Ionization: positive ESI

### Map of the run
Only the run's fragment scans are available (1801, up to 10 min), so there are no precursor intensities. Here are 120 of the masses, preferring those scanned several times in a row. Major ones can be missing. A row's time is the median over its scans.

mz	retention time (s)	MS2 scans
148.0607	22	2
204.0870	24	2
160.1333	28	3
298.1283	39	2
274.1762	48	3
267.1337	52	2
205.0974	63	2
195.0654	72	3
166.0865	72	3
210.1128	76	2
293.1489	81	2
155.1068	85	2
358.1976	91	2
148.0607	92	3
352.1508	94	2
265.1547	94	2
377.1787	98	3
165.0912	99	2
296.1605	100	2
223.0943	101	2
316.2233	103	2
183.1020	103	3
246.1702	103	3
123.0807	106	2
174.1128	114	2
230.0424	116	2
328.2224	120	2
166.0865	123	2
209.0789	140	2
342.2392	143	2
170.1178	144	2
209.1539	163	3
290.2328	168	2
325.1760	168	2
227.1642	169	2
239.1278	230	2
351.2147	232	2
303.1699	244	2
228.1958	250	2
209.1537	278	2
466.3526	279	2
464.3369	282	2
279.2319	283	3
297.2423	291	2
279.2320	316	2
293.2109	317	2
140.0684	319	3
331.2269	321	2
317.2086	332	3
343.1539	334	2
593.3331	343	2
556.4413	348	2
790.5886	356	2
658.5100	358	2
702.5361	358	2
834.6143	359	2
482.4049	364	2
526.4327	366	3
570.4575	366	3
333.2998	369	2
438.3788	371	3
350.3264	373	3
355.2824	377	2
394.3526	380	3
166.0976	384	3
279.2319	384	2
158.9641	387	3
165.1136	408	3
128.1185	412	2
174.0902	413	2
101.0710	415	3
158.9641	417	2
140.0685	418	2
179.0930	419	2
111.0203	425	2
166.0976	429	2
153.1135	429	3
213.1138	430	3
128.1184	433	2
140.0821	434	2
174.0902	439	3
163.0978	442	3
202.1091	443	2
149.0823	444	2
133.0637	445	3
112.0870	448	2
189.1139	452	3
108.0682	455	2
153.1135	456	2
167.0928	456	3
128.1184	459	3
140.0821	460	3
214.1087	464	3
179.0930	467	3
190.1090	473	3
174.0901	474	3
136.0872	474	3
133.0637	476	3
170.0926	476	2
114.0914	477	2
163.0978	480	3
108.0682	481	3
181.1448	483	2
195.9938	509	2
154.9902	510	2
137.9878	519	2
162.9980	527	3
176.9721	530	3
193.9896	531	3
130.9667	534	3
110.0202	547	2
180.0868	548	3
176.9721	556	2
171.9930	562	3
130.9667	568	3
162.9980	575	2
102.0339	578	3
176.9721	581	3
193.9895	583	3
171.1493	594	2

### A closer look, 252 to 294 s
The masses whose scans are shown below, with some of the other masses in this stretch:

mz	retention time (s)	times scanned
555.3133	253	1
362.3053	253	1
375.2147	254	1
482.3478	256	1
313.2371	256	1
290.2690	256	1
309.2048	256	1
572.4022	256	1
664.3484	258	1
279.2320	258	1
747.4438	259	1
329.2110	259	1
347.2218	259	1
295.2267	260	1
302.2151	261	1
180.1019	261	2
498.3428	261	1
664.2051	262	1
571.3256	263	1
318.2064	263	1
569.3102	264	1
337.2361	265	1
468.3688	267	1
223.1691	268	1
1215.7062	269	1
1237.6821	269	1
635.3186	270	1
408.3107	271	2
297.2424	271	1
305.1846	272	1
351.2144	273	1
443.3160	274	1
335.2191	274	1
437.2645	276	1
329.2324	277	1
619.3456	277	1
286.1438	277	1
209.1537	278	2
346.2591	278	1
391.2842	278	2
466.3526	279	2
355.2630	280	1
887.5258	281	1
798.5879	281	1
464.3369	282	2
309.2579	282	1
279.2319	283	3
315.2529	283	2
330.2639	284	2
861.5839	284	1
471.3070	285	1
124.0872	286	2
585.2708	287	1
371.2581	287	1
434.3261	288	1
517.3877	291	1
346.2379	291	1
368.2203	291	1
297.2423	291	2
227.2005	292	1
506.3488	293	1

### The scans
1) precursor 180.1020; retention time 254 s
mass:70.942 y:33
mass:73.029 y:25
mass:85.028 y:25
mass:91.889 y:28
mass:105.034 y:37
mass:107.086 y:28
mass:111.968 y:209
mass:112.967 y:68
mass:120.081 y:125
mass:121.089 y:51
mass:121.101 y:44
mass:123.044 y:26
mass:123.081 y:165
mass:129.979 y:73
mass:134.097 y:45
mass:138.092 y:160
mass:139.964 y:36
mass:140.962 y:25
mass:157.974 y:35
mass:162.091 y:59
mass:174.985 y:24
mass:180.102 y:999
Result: Ion formula C10H14NO2+; adduct and structure open. Estimated probability 1.00.
Peak formulas, by exact mass: 73.029 C3H5O2+; 85.028 C4H5O2+ (C6H9N lost); 105.034 C7H5O+ (C3H9NO lost); 107.086 C8H11+ (C2H3NO2 lost); 120.081 C8H10N+ (C2H4O2 lost); 121.089 C8H11N+•; 121.101 C9H13+ (CHNO2 lost); 123.044 C7H7O2+ (C3H7N lost); 123.081 C8H11O+ (C2H3NO lost); 134.097 C9H12N+ (CH2O2 lost); 138.092 C8H12NO+ (C2H2O lost); 162.091 C10H12NO+ (H2O lost); 180.102 C10H14NO2+ precursor

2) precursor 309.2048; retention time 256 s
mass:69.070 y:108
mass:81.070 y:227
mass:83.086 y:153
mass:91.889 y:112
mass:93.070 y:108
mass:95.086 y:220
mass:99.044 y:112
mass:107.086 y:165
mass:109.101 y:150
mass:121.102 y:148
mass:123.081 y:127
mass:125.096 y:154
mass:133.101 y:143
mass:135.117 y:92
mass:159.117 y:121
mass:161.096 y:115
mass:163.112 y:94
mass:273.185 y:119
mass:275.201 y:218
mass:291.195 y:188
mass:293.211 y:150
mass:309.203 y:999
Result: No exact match. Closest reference: FA 18:3;O2 ([M+H-H2O]+ 293.2111), shifted by +15.9949 (+O). That gives C18H29O4+. The formula is firmer than the structure.
Peak formulas, by exact mass: 69.070 C5H9+; 81.070 C6H9+; 83.086 C6H11+; 93.070 C7H9+; 95.086 C7H11+; 99.044 C5H7O2+; 107.086 C8H11+; 109.101 C8H13+; 121.102 C9H13+; 123.081 C8H11O+; 125.096 C8H13O+; 133.101 C10H13+; 135.117 C10H15+; 159.117 C12H15+; 161.096 C11H13O+; 163.112 C11H15O+; 291.195 C18H27O3+ (H2O lost); 309.203 C18H29O4+ precursor

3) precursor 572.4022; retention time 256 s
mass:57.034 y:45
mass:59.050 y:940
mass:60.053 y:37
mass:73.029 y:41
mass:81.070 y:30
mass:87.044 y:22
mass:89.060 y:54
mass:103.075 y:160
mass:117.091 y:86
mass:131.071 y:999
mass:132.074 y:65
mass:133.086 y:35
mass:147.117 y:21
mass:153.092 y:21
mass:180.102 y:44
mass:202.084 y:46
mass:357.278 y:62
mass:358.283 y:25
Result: C27H58NO11+; most likely C27H54O11 as [M+NH4]+. No structure assigned. Estimated probability 0.96.
Peak formulas, by exact mass: 57.034 C3H5O+; 59.050 C3H7O+; 73.029 C3H5O2+; 89.060 C4H9O2+; 103.075 C5H11O2+; 117.091 C6H13O2+; 131.071 C6H11O3+; 180.102 C10H14NO2+
Chance of each structure for C27H54O11 [M+NH4]+: CC(O)COC(C)COC(C)COC(C)COC(C)COC(C)COC(C)COC(C)COC(C)C(=O)O (in silico), p=10%; CC(O)COC(C)COC(C)COC(C)C(=O)OC(C)COC(C)COC(C)COC(C)COC(C)CO, p=8%; CC(O)COC(C)COC(C)COC(C)COC(C)COC(C)COC(C)COC(C)COCCC(=O)O, p=7%; not listed, p=75%

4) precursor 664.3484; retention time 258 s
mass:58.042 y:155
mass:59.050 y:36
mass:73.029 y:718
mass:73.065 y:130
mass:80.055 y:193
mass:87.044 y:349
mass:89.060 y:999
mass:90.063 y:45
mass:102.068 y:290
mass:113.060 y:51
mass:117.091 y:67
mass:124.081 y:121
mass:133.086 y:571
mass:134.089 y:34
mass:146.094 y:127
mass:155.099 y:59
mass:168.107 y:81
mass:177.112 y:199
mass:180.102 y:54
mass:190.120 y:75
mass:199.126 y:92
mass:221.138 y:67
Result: Fragments with one fitting formula: 133.086 C6H13O3+, 117.091 C6H13O2+, 113.060 C6H9O2+, 89.060 C4H9O2+, 87.044 C4H7O2+, 73.065 C4H9O+, 73.029 C3H5O2+. Often a marker: 133.086 (polyethylene glycol unit), 89.060 (polyethylene glycol unit); isomers are possible. No confident formula. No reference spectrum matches.

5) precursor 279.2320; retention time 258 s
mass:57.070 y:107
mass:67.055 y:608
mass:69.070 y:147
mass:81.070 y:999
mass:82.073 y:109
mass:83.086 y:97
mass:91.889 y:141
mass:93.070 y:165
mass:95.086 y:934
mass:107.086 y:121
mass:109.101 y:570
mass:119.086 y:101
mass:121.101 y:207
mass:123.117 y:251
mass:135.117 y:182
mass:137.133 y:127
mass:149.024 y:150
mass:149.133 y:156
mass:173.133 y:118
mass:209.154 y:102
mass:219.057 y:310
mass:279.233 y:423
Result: Ion formula C18H31O2+; adduct and structure open. Estimated probability 1.00. Class: Fatty Acyls.
Peak formulas, by exact mass: 57.070 C4H9+; 67.055 C5H7+; 69.070 C5H9+; 81.070 C6H9+; 83.086 C6H11+; 93.070 C7H9+; 95.086 C7H11+; 107.086 C8H11+; 109.101 C8H13+; 119.086 C9H11+; 121.101 C9H13+; 123.117 C9H15+; 135.117 C10H15+; 137.133 C10H17+; 149.133 C11H17+; 209.154 C13H21O2+ (C5H10 lost); 279.233 C18H31O2+ precursor

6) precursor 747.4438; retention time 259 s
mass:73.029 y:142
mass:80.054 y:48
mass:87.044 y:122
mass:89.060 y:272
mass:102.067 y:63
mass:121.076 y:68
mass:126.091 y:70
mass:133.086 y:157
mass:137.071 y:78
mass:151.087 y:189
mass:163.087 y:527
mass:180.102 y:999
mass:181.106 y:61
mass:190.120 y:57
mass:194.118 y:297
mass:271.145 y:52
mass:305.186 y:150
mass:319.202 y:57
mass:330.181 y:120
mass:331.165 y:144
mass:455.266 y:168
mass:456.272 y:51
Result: Fragments with one fitting formula: 151.087 C8H11N2O+, 137.071 C7H9N2O+, 133.086 C6H13O3+, 126.091 C7H12NO+, 121.076 C7H9N2+, 89.060 C4H9O2+, 87.044 C4H7O2+, 73.029 C3H5O2+. Often a marker: 133.086 (polyethylene glycol unit), 89.060 (polyethylene glycol unit); isomers are possible. Tentative formulas, best first: C40H63N2O11+ 0.12. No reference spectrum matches.

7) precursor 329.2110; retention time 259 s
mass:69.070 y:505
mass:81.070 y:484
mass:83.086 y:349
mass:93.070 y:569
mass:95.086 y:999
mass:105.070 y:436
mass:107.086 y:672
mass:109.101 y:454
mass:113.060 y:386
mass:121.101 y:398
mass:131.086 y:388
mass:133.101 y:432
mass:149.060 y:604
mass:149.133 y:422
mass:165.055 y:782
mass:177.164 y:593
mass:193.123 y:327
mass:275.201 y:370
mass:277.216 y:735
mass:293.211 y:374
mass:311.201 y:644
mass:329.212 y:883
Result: Level 4: C21H29O3+.
Peak formulas, by exact mass: 69.070 C5H9+; 81.070 C6H9+; 83.086 C6H11+; 93.070 C7H9+; 95.086 C7H11+; 105.070 C8H9+; 107.086 C8H11+; 109.101 C8H13+; 113.060 C6H9O2+; 121.101 C9H13+; 131.086 C10H11+; 133.101 C10H13+; 149.060 C9H9O2+; 149.133 C11H17+; 165.055 C9H9O3+; 177.164 C13H21+; 193.123 C12H17O2+; 275.201 C18H27O2+ (C3H2O lost); 311.201 C21H27O2+ (H2O lost); 329.212 C21H29O3+ precursor

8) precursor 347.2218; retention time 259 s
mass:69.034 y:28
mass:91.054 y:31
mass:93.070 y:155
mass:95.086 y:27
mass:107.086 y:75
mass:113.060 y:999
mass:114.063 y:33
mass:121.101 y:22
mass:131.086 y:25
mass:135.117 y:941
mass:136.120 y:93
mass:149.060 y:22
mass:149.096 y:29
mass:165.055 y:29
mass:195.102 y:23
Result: C21H31O4+; most likely C21H30O4 as [M+H]+. No structure assigned. Estimated probability 0.82.
Peak formulas, by exact mass: 93.070 C7H9+; 107.086 C8H11+; 113.060 C6H9O2+; 135.117 C10H15+

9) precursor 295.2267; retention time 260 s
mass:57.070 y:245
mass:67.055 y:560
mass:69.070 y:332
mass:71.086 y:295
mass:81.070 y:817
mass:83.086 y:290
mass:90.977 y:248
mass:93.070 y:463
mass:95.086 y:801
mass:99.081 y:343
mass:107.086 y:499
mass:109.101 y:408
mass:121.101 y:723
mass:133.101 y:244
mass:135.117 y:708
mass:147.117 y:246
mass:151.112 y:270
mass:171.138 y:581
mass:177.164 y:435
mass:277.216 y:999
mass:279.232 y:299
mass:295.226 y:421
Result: Ion formula C18H31O3+; adduct and structure open. Estimated probability 1.00.
Peak formulas, by exact mass: 57.070 C4H9+; 67.055 C5H7+; 69.070 C5H9+; 71.086 C5H11+; 81.070 C6H9+; 83.086 C6H11+; 93.070 C7H9+; 95.086 C7H11+; 99.081 C6H11O+; 107.086 C8H11+; 109.101 C8H13+; 121.101 C9H13+; 133.101 C10H13+; 135.117 C10H15+; 147.117 C11H15+; 151.112 C10H15O+; 171.138 C10H19O2+; 177.164 C13H21+; 277.216 C18H29O2+ (H2O lost); 295.226 C18H31O3+ precursor

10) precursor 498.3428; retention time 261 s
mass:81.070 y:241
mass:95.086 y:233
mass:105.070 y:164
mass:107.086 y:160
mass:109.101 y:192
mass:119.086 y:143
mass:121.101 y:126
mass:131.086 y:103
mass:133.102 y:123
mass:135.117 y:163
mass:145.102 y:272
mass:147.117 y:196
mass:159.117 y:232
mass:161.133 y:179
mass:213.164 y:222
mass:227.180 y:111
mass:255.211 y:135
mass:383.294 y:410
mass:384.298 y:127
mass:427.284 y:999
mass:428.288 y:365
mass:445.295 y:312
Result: C27H48NO7+; most likely C27H44O7 as [M+NH4]+. No structure assigned. Estimated probability 0.97. Class: Steroids and steroid derivatives.
Peak formulas, by exact mass: 81.070 C6H9+; 95.086 C7H11+; 105.070 C8H9+; 107.086 C8H11+; 109.101 C8H13+; 119.086 C9H11+; 121.101 C9H13+; 131.086 C10H11+; 133.102 C10H13+; 135.117 C10H15+; 145.102 C11H13+; 147.117 C11H15+; 159.117 C12H15+; 161.133 C12H17+; 213.164 C16H21+; 227.180 C17H23+; 255.211 C19H27+; 383.294 C26H39O2+; 427.284 C27H39O4+; 445.295 C27H41O5+ (2 H2O + NH3 lost)
Chance of each structure for C27H44O7 [M+NH4]+: CC(CCCC(C(=O)O)C(=O)O)C1CCC2C3C(O)CC4CC(O)CCC4(C)C3CC(O)C12C (in silico), p=13%; not listed, p=87%

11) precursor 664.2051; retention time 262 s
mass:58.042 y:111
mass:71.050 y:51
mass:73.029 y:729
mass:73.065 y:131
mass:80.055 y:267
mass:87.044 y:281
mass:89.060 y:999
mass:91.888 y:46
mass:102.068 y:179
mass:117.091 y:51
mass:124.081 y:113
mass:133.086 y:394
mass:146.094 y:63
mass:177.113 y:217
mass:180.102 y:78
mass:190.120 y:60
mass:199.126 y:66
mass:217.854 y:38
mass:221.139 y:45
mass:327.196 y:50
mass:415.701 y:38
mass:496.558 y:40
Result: Fragments with one fitting formula: 133.086 C6H13O3+, 117.091 C6H13O2+, 89.060 C4H9O2+, 87.044 C4H7O2+, 73.065 C4H9O+, 73.029 C3H5O2+, 71.050 C4H7O+. Often a marker: 133.086 (polyethylene glycol unit), 89.060 (polyethylene glycol unit); isomers are possible. No confident formula. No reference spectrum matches.

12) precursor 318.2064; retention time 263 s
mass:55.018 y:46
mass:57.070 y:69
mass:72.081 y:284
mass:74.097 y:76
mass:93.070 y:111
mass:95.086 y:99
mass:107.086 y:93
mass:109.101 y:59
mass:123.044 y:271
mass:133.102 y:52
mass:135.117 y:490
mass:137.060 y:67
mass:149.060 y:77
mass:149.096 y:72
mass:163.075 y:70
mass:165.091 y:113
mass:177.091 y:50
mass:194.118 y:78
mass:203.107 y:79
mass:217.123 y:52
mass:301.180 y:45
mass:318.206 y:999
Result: Ion formula C19H28NO3+; adduct and structure open. Estimated probability 0.98.
Peak formulas, by exact mass: 55.018 C3H3O+; 57.070 C4H9+; 72.081 C4H10N+; 74.097 C4H12N+; 93.070 C7H9+; 95.086 C7H11+; 107.086 C8H11+; 109.101 C8H13+; 123.044 C7H7O2+; 133.102 C10H13+; 135.117 C10H15+; 137.060 C8H9O2+; 149.060 C9H9O2+; 149.096 C10H13O+; 163.075 C10H11O2+; 165.091 C10H13O2+; 177.091 C11H13O2+; 194.118 C11H16NO2+; 203.107 C13H15O2+; 217.123 C14H17O2+; 301.180 C19H25O3+ (NH3 lost); 318.206 C19H28NO3+ precursor

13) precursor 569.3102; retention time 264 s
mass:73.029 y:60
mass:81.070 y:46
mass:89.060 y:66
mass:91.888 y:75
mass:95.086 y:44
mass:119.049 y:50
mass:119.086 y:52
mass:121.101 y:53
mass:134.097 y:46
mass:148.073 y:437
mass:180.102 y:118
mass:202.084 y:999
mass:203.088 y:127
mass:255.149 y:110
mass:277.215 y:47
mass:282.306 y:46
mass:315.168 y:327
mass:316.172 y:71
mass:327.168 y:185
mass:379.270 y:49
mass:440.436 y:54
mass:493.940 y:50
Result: Best ion formula, uncertain: C32H42N4NaO4+. Estimated probability 0.53.
Peak formulas, by exact mass: 73.029 C3H5O2+; 81.070 C6H9+; 95.086 C7H11+; 119.049 C8H7O+; 119.086 C9H11+; 121.101 C9H13+; 134.097 C9H12N+; 148.073 C7H11NNaO+; 180.102 C10H14NO2+; 202.084 C10H13NNaO2+; 255.149 C16H19N2O+; 277.215 C16H30NaO2+; 315.168 C16H24N2NaO3+; 327.168 C17H24N2NaO3+; 379.270 C20H35N4O3+

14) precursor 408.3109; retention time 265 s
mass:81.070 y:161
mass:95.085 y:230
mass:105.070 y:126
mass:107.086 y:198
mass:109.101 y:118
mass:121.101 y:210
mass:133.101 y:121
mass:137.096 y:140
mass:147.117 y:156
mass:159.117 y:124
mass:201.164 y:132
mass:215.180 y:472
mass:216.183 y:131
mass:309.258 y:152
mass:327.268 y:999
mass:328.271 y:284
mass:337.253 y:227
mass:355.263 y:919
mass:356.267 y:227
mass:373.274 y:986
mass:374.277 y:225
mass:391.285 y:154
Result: [M+NH4]+ of C24H38O4; best candidate, uncertain: 12-Ketolithocholic acid, CC(CCC(=O)O)C1CCC2C3CCC4CC(O)CCC4(C)C3CC(=O)C12C. Estimated probability 0.54. Class: Steroids and steroid derivatives.
Peak formulas, by exact mass: 81.070 C6H9+; 95.085 C7H11+; 105.070 C8H9+; 107.086 C8H11+; 109.101 C8H13+; 121.101 C9H13+; 133.101 C10H13+; 137.096 C9H13O+; 147.117 C11H15+; 159.117 C12H15+; 201.164 C15H21+; 215.180 C16H23+; 309.258 C23H33+; 327.268 C23H35O+; 337.253 C24H33O+; 355.263 C24H35O2+ (2 H2O + NH3 lost); 373.274 C24H37O3+ (H2O + NH3 lost); 391.285 C24H39O4+ (NH3 lost)
Chance of each structure for C24H38O4 [M+NH4]+: 12-Ketolithocholic acid, CC(CCC(=O)O)C1CCC2C3CCC4CC(O)CCC4(C)C3CC(=O)C12C, p=54%; 7beta-Hydroxy-12-oxo-5beta-cholan-24-oic Acid, CC(CCC(=O)O)C1CCC2C3C(O)CC4CCCCC4(C)C3CC(=O)C12C, p=7%; 3a,7k-chenodeoxy-cholic-acid, CC(CCC(=O)O)C1CCC2C3C(=O)CC4CC(O)CCC4(C)C3CCC12C, p=6%; not listed, p=33%

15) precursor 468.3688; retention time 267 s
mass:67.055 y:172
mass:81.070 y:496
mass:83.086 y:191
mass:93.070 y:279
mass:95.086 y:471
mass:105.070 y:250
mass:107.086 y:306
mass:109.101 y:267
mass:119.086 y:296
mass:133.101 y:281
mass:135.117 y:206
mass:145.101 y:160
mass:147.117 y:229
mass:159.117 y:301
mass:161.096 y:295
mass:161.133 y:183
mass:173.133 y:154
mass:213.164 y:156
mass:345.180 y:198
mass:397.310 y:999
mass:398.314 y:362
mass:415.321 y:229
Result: C27H50NO5+; most likely C27H46O5 as [M+NH4]+. No structure assigned. Estimated probability 0.96.
Peak formulas, by exact mass: 67.055 C5H7+; 81.070 C6H9+; 83.086 C6H11+; 93.070 C7H9+; 95.086 C7H11+; 105.070 C8H9+; 107.086 C8H11+; 109.101 C8H13+; 119.086 C9H11+; 133.101 C10H13+; 135.117 C10H15+; 145.101 C11H13+; 147.117 C11H15+; 159.117 C12H15+; 161.096 C11H13O+; 161.133 C12H17+; 173.133 C13H17+; 213.164 C16H21+; 397.310 C27H41O2+; 415.321 C27H43O3+ (2 H2O + NH3 lost)
Chance of each structure for C27H46O5 [M+NH4]+: CCC1C(O)C2C(CC(O)C3(C)C(C(C)CC(C)C(=O)O)CCC23)C2(C)CCC(O)CC12, p=8%; CCCC1C(O)C2C(CC(O)C3(C)C(C(C)CCC(=O)O)CCC23)C2(C)CCC(O)CC12, p=4%; CCC1C(O)C2C3CCC(C(C)CCCC(=O)O)C3(C)CC(O)C2C2(C)CCC(O)CC12, p=3%; not listed, p=85%

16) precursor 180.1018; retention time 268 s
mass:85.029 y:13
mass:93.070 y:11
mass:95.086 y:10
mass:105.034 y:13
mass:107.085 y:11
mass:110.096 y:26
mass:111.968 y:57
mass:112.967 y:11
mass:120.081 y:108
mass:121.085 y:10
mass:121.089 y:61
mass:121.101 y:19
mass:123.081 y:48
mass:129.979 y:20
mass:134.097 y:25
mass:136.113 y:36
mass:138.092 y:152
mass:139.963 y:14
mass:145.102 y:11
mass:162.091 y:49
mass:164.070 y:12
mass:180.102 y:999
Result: Ion formula C10H14NO2+; adduct and structure open. Estimated probability 1.00.
Peak formulas, by exact mass: 85.029 C4H5O2+ (C6H9N lost); 93.070 C7H9+ (C3H5NO2 lost); 95.086 C7H11+ (C3H3NO2 lost); 105.034 C7H5O+ (C3H9NO lost); 107.085 C8H11+ (C2H3NO2 lost); 110.096 C7H12N+ (C3H2O2 lost); 120.081 C8H10N+ (C2H4O2 lost); 121.089 C8H11N+•; 121.101 C9H13+ (CHNO2 lost); 123.081 C8H11O+ (C2H3NO lost); 134.097 C9H12N+ (CH2O2 lost); 136.113 C9H14N+ (CO2 lost); 138.092 C8H12NO+ (C2H2O lost); 162.091 C10H12NO+ (H2O lost); 164.070 C9H10NO2+ (CH4 lost); 180.102 C10H14NO2+ precursor

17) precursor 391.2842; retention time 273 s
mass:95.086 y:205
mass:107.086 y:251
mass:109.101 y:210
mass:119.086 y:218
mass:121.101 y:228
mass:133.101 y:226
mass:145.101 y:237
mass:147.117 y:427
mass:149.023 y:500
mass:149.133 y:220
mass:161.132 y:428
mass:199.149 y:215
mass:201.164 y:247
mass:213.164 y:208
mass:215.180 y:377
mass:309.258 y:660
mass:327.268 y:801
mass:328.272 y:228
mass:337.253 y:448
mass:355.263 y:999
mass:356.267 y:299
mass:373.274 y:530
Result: [M+H]+ of 12-Ketolithocholic acid (C24H38O4); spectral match. CC(CCC(=O)O)C1CCC2C3CCC4CC(O)CCC4(C)C3CC(=O)C12C. Class: Lipids and lipid-like molecules / Steroids and steroid derivatives.
Peak formulas, by exact mass: 95.086 C7H11+; 107.086 C8H11+; 109.101 C8H13+; 119.086 C9H11+; 121.101 C9H13+; 133.101 C10H13+; 145.101 C11H13+; 147.117 C11H15+; 149.133 C11H17+; 161.132 C12H17+; 199.149 C15H19+; 201.164 C15H21+; 213.164 C16H21+; 215.180 C16H23+; 309.258 C23H33+; 327.268 C23H35O+ (CH2O2 + H2O lost); 337.253 C24H33O+ (3 H2O lost); 355.263 C24H35O2+ (2 H2O lost); 373.274 C24H37O3+ (H2O lost)

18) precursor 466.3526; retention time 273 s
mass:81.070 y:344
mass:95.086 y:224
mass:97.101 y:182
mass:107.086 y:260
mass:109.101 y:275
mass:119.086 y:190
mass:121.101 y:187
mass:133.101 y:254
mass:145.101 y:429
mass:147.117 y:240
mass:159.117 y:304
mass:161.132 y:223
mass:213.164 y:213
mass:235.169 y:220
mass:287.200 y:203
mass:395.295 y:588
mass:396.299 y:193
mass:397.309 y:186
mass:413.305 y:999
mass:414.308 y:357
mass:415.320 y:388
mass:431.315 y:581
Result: C27H48NO5+; most likely C27H44O5 as [M+NH4]+. No structure assigned. Estimated probability 0.98.
Peak formulas, by exact mass: 81.070 C6H9+; 95.086 C7H11+; 97.101 C7H13+; 107.086 C8H11+; 109.101 C8H13+; 119.086 C9H11+; 121.101 C9H13+; 133.101 C10H13+; 145.101 C11H13+; 147.117 C11H15+; 159.117 C12H15+; 161.132 C12H17+; 213.164 C16H21+; 235.169 C15H23O2+; 395.295 C27H39O2+; 413.305 C27H41O3+ (2 H2O + NH3 lost); 431.315 C27H43O4+ (H2O + NH3 lost)

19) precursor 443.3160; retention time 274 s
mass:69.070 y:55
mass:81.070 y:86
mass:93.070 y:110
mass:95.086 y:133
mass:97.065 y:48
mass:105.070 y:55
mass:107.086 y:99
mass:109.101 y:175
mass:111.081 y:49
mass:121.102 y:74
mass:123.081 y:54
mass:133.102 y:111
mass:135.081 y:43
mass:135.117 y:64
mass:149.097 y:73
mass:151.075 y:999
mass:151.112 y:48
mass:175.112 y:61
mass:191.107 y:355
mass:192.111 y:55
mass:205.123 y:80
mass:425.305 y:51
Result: Ion formula C28H43O4+; adduct and structure open. Estimated probability 1.00. Class: Prenol lipids.
Peak formulas, by exact mass: 69.070 C5H9+; 81.070 C6H9+; 93.070 C7H9+; 95.086 C7H11+; 97.065 C6H9O+; 105.070 C8H9+; 107.086 C8H11+; 109.101 C8H13+; 111.081 C7H11O+; 121.102 C9H13+; 123.081 C8H11O+; 133.102 C10H13+; 135.081 C9H11O+; 135.117 C10H15+; 149.097 C10H13O+; 151.075 C9H11O2+; 151.112 C10H15O+; 175.112 C12H15O+; 191.107 C12H15O2+; 205.123 C13H17O2+; 425.305 C28H41O3+ (H2O lost)

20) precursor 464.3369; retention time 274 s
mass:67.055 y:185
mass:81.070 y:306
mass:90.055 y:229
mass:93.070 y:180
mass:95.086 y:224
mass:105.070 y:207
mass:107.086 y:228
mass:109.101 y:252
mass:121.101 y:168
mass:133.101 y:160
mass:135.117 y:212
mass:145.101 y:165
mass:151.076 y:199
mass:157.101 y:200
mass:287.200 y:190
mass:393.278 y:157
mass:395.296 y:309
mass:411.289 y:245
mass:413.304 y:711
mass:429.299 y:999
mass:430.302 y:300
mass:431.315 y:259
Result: Best ion formula, uncertain: C27H46NO5+. Estimated probability 0.60.
Peak formulas, by exact mass: 67.055 C5H7+; 81.070 C6H9+; 90.055 C3H8NO2+; 93.070 C7H9+; 95.086 C7H11+; 105.070 C8H9+; 107.086 C8H11+; 109.101 C8H13+; 121.101 C9H13+; 133.101 C10H13+; 135.117 C10H15+; 145.101 C11H13+; 151.076 C9H11O2+; 157.101 C12H13+; 287.200 C19H27O2+; 393.278 C27H37O2+; 411.289 C27H39O3+ (2 H2O + NH3 lost); 429.299 C27H41O4+ (H2O + NH3 lost)

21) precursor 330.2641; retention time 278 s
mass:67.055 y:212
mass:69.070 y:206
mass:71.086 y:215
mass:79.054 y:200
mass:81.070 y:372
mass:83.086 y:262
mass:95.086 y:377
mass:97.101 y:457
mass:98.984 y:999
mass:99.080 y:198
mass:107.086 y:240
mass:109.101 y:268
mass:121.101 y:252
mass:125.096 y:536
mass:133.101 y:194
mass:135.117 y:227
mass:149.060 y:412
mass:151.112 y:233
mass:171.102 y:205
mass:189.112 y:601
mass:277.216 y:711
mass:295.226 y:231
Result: C18H36NO4+; most likely C18H32O4 as [M+NH4]+. No structure assigned. Estimated probability 0.95.
Peak formulas, by exact mass: 67.055 C5H7+; 69.070 C5H9+; 71.086 C5H11+; 79.054 C6H7+; 81.070 C6H9+; 83.086 C6H11+; 95.086 C7H11+; 97.101 C7H13+; 99.080 C6H11O+; 107.086 C8H11+; 109.101 C8H13+; 121.101 C9H13+; 125.096 C8H13O+; 133.101 C10H13+; 135.117 C10H15+; 149.060 C9H9O2+; 151.112 C10H15O+; 171.102 C9H15O3+; 189.112 C9H17O4+; 277.216 C18H29O2+ (2 H2O + NH3 lost); 295.226 C18H31O3+ (H2O + NH3 lost)

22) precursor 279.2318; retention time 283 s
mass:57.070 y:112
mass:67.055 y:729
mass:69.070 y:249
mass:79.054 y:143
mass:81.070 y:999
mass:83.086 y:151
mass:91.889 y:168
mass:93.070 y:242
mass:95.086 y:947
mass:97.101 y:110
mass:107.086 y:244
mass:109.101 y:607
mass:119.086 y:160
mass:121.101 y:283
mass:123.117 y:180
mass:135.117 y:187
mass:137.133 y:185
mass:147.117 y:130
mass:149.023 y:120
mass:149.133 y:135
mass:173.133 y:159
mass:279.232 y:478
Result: Ion formula C18H31O2+; adduct and structure open. Estimated probability 1.00. Class: Fatty Acyls.
Peak formulas, by exact mass: 57.070 C4H9+; 67.055 C5H7+; 69.070 C5H9+; 79.054 C6H7+; 81.070 C6H9+; 83.086 C6H11+; 93.070 C7H9+; 95.086 C7H11+; 97.101 C7H13+; 107.086 C8H11+; 109.101 C8H13+; 119.086 C9H11+; 121.101 C9H13+; 123.117 C9H15+; 135.117 C10H15+; 137.133 C10H17+; 147.117 C11H15+; 149.133 C11H17+; 279.232 C18H31O2+ precursor

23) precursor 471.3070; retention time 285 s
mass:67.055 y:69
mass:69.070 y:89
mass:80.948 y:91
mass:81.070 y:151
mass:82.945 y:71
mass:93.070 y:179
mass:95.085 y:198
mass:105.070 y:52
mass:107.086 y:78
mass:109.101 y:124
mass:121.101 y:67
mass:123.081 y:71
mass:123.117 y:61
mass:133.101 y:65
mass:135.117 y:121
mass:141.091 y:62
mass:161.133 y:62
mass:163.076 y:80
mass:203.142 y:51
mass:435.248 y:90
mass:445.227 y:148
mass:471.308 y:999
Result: Best ion formula, uncertain: C27H44NaO5+. This ion alone may not settle the call. Estimated probability 0.77.
Peak formulas, by exact mass: 67.055 C5H7+; 69.070 C5H9+; 81.070 C6H9+; 93.070 C7H9+; 95.085 C7H11+; 105.070 C8H9+; 107.086 C8H11+; 109.101 C8H13+; 121.101 C9H13+; 123.081 C8H11O+; 123.117 C9H15+; 133.101 C10H13+; 135.117 C10H15+; 141.091 C8H13O2+; 161.133 C12H17+; 163.076 C10H11O2+; 203.142 C14H19O+; 471.308 C27H44NaO5+ precursor

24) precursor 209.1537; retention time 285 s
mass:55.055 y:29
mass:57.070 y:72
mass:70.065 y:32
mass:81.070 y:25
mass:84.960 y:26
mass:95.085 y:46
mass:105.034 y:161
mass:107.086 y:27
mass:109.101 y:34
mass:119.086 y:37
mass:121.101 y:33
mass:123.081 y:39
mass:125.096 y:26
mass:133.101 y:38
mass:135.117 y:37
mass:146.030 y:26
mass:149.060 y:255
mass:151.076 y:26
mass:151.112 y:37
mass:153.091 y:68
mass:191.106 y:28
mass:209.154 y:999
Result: Mass differences fit C4H8 to 153.091. Fragments with one fitting formula: 153.091 C9H13O2+, 151.112 C10H15O+, 151.076 C9H11O2+, 135.117 C10H15+, 133.101 C10H13+, 125.096 C8H13O+, 123.081 C8H11O+, 121.101 C9H13+, 119.086 C9H11+, 109.101 C8H13+, 107.086 C8H11+, 95.085 C7H11+, 81.070 C6H9+, 57.070 C4H9+, 55.055 C4H7+. No confident formula. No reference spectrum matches.

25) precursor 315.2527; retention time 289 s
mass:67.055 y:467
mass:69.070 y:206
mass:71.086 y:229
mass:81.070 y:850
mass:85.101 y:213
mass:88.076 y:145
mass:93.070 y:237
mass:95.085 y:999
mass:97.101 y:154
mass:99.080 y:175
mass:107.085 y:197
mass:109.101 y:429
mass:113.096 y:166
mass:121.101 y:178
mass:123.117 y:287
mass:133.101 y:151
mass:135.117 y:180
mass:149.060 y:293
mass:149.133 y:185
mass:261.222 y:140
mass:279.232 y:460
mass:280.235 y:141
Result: C18H35O4+; most likely C18H34O4 as [M+H]+. No structure assigned. Estimated probability 0.91. Class: Fatty Acyls.
Peak formulas, by exact mass: 67.055 C5H7+; 69.070 C5H9+; 71.086 C5H11+; 81.070 C6H9+; 85.101 C6H13+; 93.070 C7H9+; 95.085 C7H11+; 97.101 C7H13+; 99.080 C6H11O+; 107.085 C8H11+; 109.101 C8H13+; 113.096 C7H13O+; 121.101 C9H13+; 123.117 C9H15+; 133.101 C10H13+; 135.117 C10H15+; 149.133 C11H17+; 261.222 C18H29O+ (3 H2O lost); 279.232 C18H31O2+ (2 H2O lost)

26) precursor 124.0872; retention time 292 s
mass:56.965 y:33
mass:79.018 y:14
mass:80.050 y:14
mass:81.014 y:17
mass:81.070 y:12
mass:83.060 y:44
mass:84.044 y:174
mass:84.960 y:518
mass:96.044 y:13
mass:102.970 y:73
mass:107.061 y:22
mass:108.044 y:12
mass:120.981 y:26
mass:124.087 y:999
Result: Best ion formula, uncertain: C6H10N3+. This spectrum alone may not be enough to confirm it.

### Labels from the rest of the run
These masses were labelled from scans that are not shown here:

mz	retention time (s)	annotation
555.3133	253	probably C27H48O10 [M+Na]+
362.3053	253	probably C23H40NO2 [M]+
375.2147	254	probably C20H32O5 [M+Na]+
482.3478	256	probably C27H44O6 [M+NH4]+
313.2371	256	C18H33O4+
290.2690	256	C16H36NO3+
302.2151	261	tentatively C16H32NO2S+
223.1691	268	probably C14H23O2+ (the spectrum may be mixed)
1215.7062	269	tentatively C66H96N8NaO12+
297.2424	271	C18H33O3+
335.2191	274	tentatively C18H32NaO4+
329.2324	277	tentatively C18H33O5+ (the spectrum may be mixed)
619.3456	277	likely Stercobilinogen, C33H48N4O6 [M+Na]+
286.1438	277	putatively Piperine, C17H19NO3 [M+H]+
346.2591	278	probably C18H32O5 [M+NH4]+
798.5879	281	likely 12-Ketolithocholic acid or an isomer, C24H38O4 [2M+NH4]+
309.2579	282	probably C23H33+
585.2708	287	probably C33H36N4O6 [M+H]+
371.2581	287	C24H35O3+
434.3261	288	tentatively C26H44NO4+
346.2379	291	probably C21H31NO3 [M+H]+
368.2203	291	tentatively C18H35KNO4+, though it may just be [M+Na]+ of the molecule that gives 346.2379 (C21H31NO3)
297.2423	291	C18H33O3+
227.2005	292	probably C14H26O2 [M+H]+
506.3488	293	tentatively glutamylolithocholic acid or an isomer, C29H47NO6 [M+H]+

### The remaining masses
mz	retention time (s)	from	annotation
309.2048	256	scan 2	C18H29O4+
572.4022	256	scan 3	probably C27H54O11 [M+NH4]+
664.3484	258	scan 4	not assigned
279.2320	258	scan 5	C18H31O2+
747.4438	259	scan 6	not assigned
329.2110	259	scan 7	C21H29O3+
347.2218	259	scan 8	probably C21H30O4 [M+H]+
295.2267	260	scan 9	C18H31O3+
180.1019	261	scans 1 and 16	C10H14NO2+
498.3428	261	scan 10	probably C27H44O7 [M+NH4]+
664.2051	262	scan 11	not assigned
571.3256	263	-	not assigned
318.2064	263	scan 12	C19H28NO3+
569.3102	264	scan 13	tentatively C32H42N4NaO4+
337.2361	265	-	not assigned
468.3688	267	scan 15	probably C27H46O5 [M+NH4]+
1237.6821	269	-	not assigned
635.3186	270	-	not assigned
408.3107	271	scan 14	tentatively 12-Ketolithocholic acid, C24H38O4 [M+NH4]+
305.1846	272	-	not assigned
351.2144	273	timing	probably [M+Na]+ of the molecule that gives 346.2591 (C18H32O5)
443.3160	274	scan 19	C28H43O4+
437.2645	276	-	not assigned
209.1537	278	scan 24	not assigned
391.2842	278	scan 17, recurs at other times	putatively 12-Ketolithocholic acid, C24H38O4 [M+H]+ (perhaps background, or a peak's tail)
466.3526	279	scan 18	probably C27H44O5 [M+NH4]+
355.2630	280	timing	probably [M+H-2H2O]+ of the molecule that gives 798.5879 (likely 12-Ketolithocholic acid or an isomer)
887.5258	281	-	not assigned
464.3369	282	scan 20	tentatively C27H46NO5+
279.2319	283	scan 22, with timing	probably [M+H-2H2O]+ of the molecule that gives 315.2529 (C18H34O4)
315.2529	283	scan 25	probably C18H34O4 [M+H]+
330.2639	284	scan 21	probably C18H32O4 [M+NH4]+
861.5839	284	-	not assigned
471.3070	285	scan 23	tentatively C27H44NaO5+
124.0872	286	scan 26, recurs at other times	tentatively C6H10N3+ (perhaps background, or a peak's tail)
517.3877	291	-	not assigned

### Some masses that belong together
- At 278 s, 2 masses probably come from one molecule, C18H32O5: 346.2591 [M+NH4]+ and 351.2144 [M+Na]+.
- At 281 s, 2 masses probably come from one molecule, likely 12-Ketolithocholic acid or an isomer (C24H38O4): 798.5879 [2M+NH4]+ and 355.2630 [M+H-2H2O]+.
- At 283 s, 2 masses probably come from one molecule, C18H34O4: 315.2529 [M+H]+ and 279.2319 [M+H-2H2O]+.